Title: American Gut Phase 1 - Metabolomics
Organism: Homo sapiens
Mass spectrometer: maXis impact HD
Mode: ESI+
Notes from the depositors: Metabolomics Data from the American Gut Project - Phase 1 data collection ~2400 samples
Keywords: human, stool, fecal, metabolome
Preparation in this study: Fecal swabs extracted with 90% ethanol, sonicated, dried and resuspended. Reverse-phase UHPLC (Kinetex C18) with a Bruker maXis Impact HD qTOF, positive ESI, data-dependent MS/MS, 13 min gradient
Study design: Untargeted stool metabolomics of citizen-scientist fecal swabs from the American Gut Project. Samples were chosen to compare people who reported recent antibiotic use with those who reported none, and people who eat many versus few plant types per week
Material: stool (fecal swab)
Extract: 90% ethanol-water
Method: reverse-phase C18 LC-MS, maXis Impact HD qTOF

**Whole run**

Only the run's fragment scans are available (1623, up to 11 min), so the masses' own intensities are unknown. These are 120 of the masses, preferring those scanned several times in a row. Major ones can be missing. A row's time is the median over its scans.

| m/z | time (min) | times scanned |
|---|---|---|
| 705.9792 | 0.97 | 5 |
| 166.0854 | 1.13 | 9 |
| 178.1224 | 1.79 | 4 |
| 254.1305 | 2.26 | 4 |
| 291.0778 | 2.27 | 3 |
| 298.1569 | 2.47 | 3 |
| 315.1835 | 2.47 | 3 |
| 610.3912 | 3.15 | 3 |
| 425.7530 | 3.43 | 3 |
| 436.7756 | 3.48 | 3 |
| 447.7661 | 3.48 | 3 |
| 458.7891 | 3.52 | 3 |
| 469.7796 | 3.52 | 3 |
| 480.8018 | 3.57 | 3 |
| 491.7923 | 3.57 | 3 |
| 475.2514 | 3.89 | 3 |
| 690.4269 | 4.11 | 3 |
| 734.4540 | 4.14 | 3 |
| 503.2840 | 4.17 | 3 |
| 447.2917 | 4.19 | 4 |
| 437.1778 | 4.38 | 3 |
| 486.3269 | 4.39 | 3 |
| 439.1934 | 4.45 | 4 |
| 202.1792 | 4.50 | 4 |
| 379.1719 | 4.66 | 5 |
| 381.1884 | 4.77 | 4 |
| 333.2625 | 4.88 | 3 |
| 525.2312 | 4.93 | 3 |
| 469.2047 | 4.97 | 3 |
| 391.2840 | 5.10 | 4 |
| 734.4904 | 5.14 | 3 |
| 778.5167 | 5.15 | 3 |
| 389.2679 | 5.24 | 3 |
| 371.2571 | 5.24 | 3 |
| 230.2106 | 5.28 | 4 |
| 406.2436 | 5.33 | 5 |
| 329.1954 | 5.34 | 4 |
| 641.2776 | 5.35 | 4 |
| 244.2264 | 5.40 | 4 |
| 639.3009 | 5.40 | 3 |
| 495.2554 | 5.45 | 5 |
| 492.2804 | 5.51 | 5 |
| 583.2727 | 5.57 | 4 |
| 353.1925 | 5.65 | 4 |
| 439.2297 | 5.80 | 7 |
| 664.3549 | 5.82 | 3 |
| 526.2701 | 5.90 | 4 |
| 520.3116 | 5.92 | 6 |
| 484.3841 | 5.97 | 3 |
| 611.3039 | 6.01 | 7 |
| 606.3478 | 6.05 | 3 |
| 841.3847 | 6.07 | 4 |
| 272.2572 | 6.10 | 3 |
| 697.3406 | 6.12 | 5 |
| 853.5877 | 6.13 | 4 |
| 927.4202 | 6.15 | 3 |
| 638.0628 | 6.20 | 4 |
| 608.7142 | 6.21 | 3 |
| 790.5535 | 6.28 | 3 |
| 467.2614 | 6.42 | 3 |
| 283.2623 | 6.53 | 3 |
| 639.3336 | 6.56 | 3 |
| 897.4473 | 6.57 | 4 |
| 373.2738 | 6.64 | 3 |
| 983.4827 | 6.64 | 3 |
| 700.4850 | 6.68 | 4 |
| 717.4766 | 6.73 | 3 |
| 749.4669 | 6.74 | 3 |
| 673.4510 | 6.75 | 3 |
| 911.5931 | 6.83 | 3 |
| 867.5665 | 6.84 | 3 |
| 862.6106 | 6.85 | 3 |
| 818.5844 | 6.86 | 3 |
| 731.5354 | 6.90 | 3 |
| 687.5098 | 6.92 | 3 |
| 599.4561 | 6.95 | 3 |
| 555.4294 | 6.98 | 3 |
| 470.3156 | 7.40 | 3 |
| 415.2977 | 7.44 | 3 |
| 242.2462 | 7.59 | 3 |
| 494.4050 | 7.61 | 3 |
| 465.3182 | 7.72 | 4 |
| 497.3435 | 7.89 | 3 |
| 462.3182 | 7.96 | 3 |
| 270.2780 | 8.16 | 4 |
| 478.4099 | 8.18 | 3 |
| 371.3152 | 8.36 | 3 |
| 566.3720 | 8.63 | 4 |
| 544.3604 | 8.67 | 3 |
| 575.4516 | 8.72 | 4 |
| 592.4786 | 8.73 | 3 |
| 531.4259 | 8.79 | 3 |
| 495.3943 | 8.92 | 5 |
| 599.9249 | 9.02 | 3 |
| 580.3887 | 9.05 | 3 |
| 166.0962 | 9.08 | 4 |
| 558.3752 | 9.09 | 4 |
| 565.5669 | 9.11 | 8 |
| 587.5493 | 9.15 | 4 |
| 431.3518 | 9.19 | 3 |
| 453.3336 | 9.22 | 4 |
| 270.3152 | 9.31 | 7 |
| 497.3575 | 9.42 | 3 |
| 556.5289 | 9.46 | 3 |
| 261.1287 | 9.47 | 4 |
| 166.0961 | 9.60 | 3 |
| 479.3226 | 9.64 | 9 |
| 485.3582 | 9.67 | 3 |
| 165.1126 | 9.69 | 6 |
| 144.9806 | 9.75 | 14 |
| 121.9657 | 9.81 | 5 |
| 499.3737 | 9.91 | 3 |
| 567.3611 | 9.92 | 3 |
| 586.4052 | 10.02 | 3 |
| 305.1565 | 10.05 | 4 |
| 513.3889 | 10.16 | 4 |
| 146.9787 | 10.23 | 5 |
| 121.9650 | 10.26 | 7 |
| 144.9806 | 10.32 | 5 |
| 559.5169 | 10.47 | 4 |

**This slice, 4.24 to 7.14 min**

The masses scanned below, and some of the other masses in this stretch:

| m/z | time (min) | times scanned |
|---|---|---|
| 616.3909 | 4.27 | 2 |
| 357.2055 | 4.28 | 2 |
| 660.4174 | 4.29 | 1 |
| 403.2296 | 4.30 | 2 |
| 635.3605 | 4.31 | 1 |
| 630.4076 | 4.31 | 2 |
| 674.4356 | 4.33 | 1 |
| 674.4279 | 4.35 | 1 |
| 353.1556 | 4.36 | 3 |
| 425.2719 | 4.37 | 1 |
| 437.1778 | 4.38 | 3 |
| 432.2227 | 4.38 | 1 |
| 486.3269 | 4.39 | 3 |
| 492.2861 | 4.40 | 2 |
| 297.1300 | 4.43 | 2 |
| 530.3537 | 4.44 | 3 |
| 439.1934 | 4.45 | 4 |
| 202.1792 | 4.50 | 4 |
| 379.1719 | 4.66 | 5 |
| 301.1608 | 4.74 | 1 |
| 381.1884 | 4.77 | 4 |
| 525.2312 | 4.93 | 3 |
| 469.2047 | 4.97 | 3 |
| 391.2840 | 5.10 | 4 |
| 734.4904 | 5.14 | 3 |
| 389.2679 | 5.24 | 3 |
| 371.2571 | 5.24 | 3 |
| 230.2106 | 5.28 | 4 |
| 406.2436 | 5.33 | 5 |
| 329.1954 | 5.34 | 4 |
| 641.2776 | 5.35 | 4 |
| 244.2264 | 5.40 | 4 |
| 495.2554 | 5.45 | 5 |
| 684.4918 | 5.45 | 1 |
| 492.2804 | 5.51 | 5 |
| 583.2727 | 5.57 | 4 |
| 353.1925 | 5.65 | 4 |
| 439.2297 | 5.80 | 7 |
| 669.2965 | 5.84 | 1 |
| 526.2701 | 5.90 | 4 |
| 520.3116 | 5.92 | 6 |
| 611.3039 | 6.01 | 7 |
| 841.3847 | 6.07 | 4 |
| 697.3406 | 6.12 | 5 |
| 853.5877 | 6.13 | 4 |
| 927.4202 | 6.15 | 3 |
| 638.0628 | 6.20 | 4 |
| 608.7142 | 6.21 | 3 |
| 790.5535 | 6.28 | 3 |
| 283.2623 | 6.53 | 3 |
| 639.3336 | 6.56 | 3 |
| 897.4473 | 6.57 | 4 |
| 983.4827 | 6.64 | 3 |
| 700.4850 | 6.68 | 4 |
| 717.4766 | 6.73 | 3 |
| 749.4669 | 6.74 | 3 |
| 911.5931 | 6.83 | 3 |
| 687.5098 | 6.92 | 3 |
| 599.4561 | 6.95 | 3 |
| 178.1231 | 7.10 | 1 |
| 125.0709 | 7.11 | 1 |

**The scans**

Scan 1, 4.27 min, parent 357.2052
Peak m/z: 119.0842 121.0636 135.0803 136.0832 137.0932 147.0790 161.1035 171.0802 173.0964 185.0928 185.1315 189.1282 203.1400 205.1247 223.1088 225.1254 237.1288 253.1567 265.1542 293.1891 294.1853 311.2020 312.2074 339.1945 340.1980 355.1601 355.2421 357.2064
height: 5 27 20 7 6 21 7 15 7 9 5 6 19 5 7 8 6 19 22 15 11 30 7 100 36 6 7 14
Likely formula C22H28O4 ([M+H]+, ion C22H29O4+). A better scan would help confirm this.
Chance of each structure for C22H28O4 [M+H]+:
vamorolone, CC1CC2C3CCC4=CC(=O)C=CC4(C)C3=CCC2(C)C1(O)C(=O)CO, p=32%
CC12CC(O)C3(C)C(CCC4=CC(=O)C=CC43C)C1CC=C2C(=O)CO, p=11%
CC1CC2C3CCC4=CC(=O)C=CC4(C)C3C(O)CC2(C)C1=C(O)C=O, p=5%
CC1CC2C3CCC4=CC(=O)C=CC4(C)C34OC4CC2(C)C1=C(O)CO, p=3%
not listed, p=49%
Peaks:
121.0636 C8H9O+
135.0803 C9H11O+
171.0802 C12H11O+
173.0964 C12H13O+
185.1315 C14H17+
189.1282 C13H17O+
253.1567 C18H21O+
293.1891 C21H25O+ (loss of CH2O2 + H2O)
339.1945 C22H27O3+ (loss of H2O)
357.2064 precursor

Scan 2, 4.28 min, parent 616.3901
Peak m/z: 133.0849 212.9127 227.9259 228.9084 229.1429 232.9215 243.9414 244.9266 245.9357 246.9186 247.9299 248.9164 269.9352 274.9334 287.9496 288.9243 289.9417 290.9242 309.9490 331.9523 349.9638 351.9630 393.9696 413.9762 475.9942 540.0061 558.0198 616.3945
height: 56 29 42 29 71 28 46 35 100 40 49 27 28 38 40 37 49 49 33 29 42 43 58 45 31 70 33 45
Tentative composition C28H58NO13+. A better scan would help confirm this. Much of the strong signal is not assigned to this ion.

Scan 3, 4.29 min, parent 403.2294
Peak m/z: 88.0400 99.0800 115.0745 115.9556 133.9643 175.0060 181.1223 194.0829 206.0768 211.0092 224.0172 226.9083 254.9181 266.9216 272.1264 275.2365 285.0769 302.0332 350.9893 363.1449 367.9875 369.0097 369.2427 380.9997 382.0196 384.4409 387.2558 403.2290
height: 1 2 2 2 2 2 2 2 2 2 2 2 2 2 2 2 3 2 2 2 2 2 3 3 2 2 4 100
Tentative composition C24H35O3S+. A better scan would help confirm this.

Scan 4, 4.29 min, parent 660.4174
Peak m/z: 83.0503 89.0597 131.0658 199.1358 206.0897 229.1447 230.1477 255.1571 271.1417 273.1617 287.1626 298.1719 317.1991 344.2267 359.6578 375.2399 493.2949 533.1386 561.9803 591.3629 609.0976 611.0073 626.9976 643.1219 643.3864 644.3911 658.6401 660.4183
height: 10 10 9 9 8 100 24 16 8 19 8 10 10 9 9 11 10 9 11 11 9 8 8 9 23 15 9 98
Tentative composition C30H62NO14+. A better scan would help confirm this.
Peaks:
89.0597 C4H9O2+
229.1447 C15H19NO+•
255.1571 C14H23O4+
273.1617 C21H21+
287.1626 C18H23O3+
591.3629 C29H53NO11+•
643.3864 C30H59O14+ (loss of NH3)
660.4183 precursor

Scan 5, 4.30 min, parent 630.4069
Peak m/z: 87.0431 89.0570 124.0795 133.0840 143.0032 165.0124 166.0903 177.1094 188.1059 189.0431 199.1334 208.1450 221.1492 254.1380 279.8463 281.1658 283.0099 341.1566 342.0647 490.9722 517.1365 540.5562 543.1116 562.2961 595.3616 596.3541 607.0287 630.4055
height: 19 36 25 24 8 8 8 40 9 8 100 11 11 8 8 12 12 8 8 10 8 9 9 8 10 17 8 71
Tentative composition C29H60NO13+. A better scan would help confirm this.

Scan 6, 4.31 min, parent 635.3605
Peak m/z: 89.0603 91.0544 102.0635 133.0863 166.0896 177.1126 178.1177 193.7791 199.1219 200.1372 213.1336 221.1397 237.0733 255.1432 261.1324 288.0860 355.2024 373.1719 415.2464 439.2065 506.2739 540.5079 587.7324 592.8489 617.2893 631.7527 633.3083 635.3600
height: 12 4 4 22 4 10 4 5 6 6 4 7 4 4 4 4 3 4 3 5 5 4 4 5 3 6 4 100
Tentative composition C29H56NaO13+. This ion alone may not settle the call.

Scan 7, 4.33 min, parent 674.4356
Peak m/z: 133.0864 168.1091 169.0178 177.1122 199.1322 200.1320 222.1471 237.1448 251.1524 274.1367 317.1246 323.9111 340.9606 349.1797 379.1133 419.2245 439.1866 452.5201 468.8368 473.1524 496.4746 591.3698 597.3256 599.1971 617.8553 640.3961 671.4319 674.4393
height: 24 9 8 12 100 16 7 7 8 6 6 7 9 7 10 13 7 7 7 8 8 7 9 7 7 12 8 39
Tentative composition C31H64NO14+. A better scan would help confirm this.
Peaks:
133.0864 C6H13O3+
199.1322 C11H19O3+
222.1471 C13H20NO2+
349.1797 C23H25O3+
591.3698 C30H55O11+

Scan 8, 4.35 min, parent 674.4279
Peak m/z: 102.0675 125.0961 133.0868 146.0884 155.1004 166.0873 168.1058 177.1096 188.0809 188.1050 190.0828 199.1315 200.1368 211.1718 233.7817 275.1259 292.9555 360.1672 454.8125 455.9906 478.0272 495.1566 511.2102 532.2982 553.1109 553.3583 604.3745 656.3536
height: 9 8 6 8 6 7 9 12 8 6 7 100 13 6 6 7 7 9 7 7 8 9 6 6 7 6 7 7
Tentative composition C31H64NO14+. A better scan would help confirm this.
Peaks:
125.0961 C8H13O+
199.1315 C11H19O3+
275.1259 C16H19O4+
532.2982 C22H46NO13+
553.3583 C27H53O11+

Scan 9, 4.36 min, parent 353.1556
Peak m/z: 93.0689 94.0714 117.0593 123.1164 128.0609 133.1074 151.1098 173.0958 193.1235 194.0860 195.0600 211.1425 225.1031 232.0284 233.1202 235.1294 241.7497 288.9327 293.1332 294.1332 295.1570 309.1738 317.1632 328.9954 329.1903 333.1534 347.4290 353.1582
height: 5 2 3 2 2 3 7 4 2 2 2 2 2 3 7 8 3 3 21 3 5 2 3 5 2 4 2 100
Tentative composition C16H26NaO7+. A better scan would help confirm this.

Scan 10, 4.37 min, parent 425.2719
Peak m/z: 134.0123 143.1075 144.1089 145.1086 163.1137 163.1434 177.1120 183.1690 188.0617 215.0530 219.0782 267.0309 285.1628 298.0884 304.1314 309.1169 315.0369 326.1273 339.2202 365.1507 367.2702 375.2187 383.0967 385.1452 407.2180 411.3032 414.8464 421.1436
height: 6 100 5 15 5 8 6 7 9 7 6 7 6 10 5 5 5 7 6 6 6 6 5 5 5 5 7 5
Tentative composition C20H41O9+. A better scan would help confirm this.

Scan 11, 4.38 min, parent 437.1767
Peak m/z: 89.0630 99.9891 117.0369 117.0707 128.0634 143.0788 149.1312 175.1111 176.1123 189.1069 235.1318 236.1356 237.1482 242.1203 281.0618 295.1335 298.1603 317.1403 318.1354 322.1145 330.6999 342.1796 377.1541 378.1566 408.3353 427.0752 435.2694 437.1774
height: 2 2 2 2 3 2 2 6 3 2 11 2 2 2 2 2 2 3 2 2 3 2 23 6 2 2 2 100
Tentative composition C20H30NaO9+. A better scan would help confirm this.
Peaks:
175.1111 C12H15O+
235.1318 C14H19O3+
237.1482 C14H21O3+
281.0618 C11H14NaO7+
295.1335 C19H19O3+
377.1541 C18H26NaO7+ (loss of C2H4O2)
437.1774 precursor

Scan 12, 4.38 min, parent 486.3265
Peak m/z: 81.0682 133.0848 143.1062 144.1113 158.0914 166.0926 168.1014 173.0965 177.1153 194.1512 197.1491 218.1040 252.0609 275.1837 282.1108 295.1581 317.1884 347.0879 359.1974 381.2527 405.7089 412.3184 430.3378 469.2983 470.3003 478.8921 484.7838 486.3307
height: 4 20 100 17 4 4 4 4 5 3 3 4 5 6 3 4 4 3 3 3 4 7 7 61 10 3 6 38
Tentative composition C22H48NO10+. This ion alone may not settle the call.
Peaks:
133.0848 C6H13O3+
143.1062 C8H15O2+
168.1014 C9H14NO2+
469.2983 C22H45O10+ (loss of NH3)
486.3307 precursor

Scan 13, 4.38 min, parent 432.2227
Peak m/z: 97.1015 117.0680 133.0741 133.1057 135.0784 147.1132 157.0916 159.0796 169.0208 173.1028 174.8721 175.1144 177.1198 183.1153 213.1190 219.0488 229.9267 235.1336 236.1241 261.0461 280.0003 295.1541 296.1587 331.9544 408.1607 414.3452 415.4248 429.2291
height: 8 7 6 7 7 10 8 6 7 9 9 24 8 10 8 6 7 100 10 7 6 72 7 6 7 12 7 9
Tentative composition C20H34NO9+.
Peaks:
97.1015 C7H13+
159.0796 C11H11O+
183.1153 C14H15+
219.0488 C8H11O7+
235.1336 C14H19O3+
295.1541 C16H23O5+

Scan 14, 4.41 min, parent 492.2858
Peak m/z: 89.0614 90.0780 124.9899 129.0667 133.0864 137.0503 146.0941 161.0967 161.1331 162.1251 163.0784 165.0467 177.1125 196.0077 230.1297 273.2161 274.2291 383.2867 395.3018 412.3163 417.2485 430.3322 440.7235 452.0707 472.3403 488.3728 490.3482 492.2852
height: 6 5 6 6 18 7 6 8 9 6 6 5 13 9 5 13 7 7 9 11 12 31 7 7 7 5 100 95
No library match. No formula scored well. By mass alone: 161.1331 C12H17+, 133.0864 C6H13O3+.

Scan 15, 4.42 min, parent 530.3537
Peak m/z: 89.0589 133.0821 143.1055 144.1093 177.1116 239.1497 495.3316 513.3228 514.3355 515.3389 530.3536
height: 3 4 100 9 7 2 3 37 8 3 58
Likely CCCCCC(=O)OCCOCCOCCOCCOCCOCCOCCOCCOCCO (C24H48O11, [M+NH4]+). Class: Fatty Acyls.
Chance of each structure for C24H48O11 [M+NH4]+:
CCCCCC(=O)OCCOCCOCCOCCOCCOCCOCCOCCOCCO, p=70%
not listed, p=30%
Peaks:
143.1055 C8H15O2+ (piece *CCOC(=O)CCCCC)
513.3228 C24H49O11+ (loss of NH3)
530.3536 precursor

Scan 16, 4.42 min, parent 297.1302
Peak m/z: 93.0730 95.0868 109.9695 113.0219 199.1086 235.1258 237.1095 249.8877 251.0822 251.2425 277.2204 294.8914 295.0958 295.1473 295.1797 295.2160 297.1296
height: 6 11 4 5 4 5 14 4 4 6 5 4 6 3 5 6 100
Composition C13H22NaO6+; not identified further. A better scan would help confirm this.

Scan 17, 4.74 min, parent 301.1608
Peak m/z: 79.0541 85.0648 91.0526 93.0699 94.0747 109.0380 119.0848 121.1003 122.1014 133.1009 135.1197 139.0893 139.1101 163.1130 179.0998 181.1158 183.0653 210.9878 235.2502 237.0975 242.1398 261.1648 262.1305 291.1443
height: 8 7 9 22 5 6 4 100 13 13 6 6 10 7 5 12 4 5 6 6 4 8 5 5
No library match. No formula scored well. By mass alone: 133.1009 C10H13+, 121.1003 C9H13+, 93.0699 C7H9+, 79.0541 C6H7+.

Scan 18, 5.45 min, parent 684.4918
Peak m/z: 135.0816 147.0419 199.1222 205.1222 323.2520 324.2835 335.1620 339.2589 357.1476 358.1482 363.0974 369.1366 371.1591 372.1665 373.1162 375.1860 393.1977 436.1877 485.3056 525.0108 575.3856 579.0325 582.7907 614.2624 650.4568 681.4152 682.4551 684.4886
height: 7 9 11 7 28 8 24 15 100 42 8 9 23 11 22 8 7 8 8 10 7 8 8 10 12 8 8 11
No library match. No formula scored well.

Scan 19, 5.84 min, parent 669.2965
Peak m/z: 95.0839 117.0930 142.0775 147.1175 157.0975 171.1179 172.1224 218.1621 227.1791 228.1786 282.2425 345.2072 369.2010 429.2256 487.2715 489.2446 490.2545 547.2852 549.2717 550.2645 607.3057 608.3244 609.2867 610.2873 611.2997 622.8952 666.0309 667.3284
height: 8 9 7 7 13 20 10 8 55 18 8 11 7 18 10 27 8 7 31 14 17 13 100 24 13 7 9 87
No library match. No formula scored well. By mass alone: 147.1175 C11H15+.

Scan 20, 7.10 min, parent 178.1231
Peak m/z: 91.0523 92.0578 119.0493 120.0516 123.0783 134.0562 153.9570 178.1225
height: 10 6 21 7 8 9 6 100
Tentative composition C11H16NO+.

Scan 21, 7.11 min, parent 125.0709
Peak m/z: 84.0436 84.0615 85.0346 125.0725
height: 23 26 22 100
Tentative composition C6H9N2O+.

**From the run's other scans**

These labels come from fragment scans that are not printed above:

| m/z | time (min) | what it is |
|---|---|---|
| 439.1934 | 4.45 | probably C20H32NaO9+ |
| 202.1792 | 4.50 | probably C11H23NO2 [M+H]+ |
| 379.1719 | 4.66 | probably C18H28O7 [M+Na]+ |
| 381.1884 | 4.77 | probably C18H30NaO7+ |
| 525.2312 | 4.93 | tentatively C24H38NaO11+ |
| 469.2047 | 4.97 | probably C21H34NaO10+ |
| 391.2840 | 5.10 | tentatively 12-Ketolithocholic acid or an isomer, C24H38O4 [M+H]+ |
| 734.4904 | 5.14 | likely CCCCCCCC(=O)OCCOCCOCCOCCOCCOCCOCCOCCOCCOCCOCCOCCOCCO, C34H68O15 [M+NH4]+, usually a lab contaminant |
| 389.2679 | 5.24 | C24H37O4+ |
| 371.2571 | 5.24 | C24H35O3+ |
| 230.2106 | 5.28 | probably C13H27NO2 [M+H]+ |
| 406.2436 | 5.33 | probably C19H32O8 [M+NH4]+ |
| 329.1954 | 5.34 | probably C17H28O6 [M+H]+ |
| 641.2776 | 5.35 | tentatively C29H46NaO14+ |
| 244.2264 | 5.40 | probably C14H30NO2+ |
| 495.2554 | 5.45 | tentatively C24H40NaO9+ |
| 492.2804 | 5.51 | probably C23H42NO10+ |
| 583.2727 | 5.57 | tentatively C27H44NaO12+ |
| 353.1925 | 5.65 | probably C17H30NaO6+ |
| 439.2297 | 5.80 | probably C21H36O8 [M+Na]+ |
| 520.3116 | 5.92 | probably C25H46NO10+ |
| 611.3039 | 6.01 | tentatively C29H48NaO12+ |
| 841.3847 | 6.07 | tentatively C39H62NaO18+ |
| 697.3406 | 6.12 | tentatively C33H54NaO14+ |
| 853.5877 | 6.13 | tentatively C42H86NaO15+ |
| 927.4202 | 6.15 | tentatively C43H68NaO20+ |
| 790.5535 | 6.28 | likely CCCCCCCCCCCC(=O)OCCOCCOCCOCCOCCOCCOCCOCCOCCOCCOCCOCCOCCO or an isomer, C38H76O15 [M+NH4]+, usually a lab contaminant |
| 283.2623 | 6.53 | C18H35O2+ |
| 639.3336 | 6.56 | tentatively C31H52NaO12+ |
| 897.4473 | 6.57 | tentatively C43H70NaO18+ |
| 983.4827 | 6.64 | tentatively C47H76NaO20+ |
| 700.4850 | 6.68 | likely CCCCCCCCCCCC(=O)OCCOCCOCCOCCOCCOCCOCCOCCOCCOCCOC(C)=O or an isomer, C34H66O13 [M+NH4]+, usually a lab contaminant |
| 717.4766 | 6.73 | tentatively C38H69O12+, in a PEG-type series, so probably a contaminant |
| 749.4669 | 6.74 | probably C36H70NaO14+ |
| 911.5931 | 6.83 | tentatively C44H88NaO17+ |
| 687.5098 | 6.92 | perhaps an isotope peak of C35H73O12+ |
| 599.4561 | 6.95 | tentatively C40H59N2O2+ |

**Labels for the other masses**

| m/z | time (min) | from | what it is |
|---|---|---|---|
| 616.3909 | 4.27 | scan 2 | tentatively C28H58NO13+ (the spectrum may be mixed) |
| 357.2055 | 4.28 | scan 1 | probably C22H28O4 [M+H]+ |
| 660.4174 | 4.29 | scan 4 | tentatively C30H62NO14+ |
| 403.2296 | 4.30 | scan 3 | tentatively C24H35O3S+ |
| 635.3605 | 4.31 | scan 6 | tentatively C29H56NaO13+ |
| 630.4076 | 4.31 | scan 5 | tentatively C29H60NO13+, in a PEG-type series, so probably a contaminant |
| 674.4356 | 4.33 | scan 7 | tentatively C31H64NO14+, in a PEG-type series, so probably a contaminant |
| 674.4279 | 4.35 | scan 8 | tentatively C31H64NO14+ |
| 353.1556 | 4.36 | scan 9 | tentatively C16H26NaO7+ |
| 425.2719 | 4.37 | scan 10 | tentatively C20H41O9+ |
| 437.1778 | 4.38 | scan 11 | tentatively C20H30NaO9+ |
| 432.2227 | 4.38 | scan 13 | tentatively C20H34NO9+ |
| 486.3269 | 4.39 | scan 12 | tentatively C22H48NO10+ |
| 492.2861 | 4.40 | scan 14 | unassigned |
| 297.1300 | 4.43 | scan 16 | probably C13H22NaO6+ |
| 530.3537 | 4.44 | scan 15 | likely CCCCCC(=O)OCCOCCOCCOCCOCCOCCOCCOCCOCCO, C24H48O11 [M+NH4]+, usually a lab contaminant |
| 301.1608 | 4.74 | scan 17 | unassigned |
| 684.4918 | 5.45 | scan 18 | unassigned |
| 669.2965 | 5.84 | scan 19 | unassigned |
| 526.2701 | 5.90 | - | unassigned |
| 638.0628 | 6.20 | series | likely an ethoxylated polymer, in a series 44.026 Da apart in neutral mass |
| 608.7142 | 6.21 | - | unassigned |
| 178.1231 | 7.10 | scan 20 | tentatively C11H16NO+ |
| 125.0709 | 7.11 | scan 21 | tentatively C6H9N2O+ |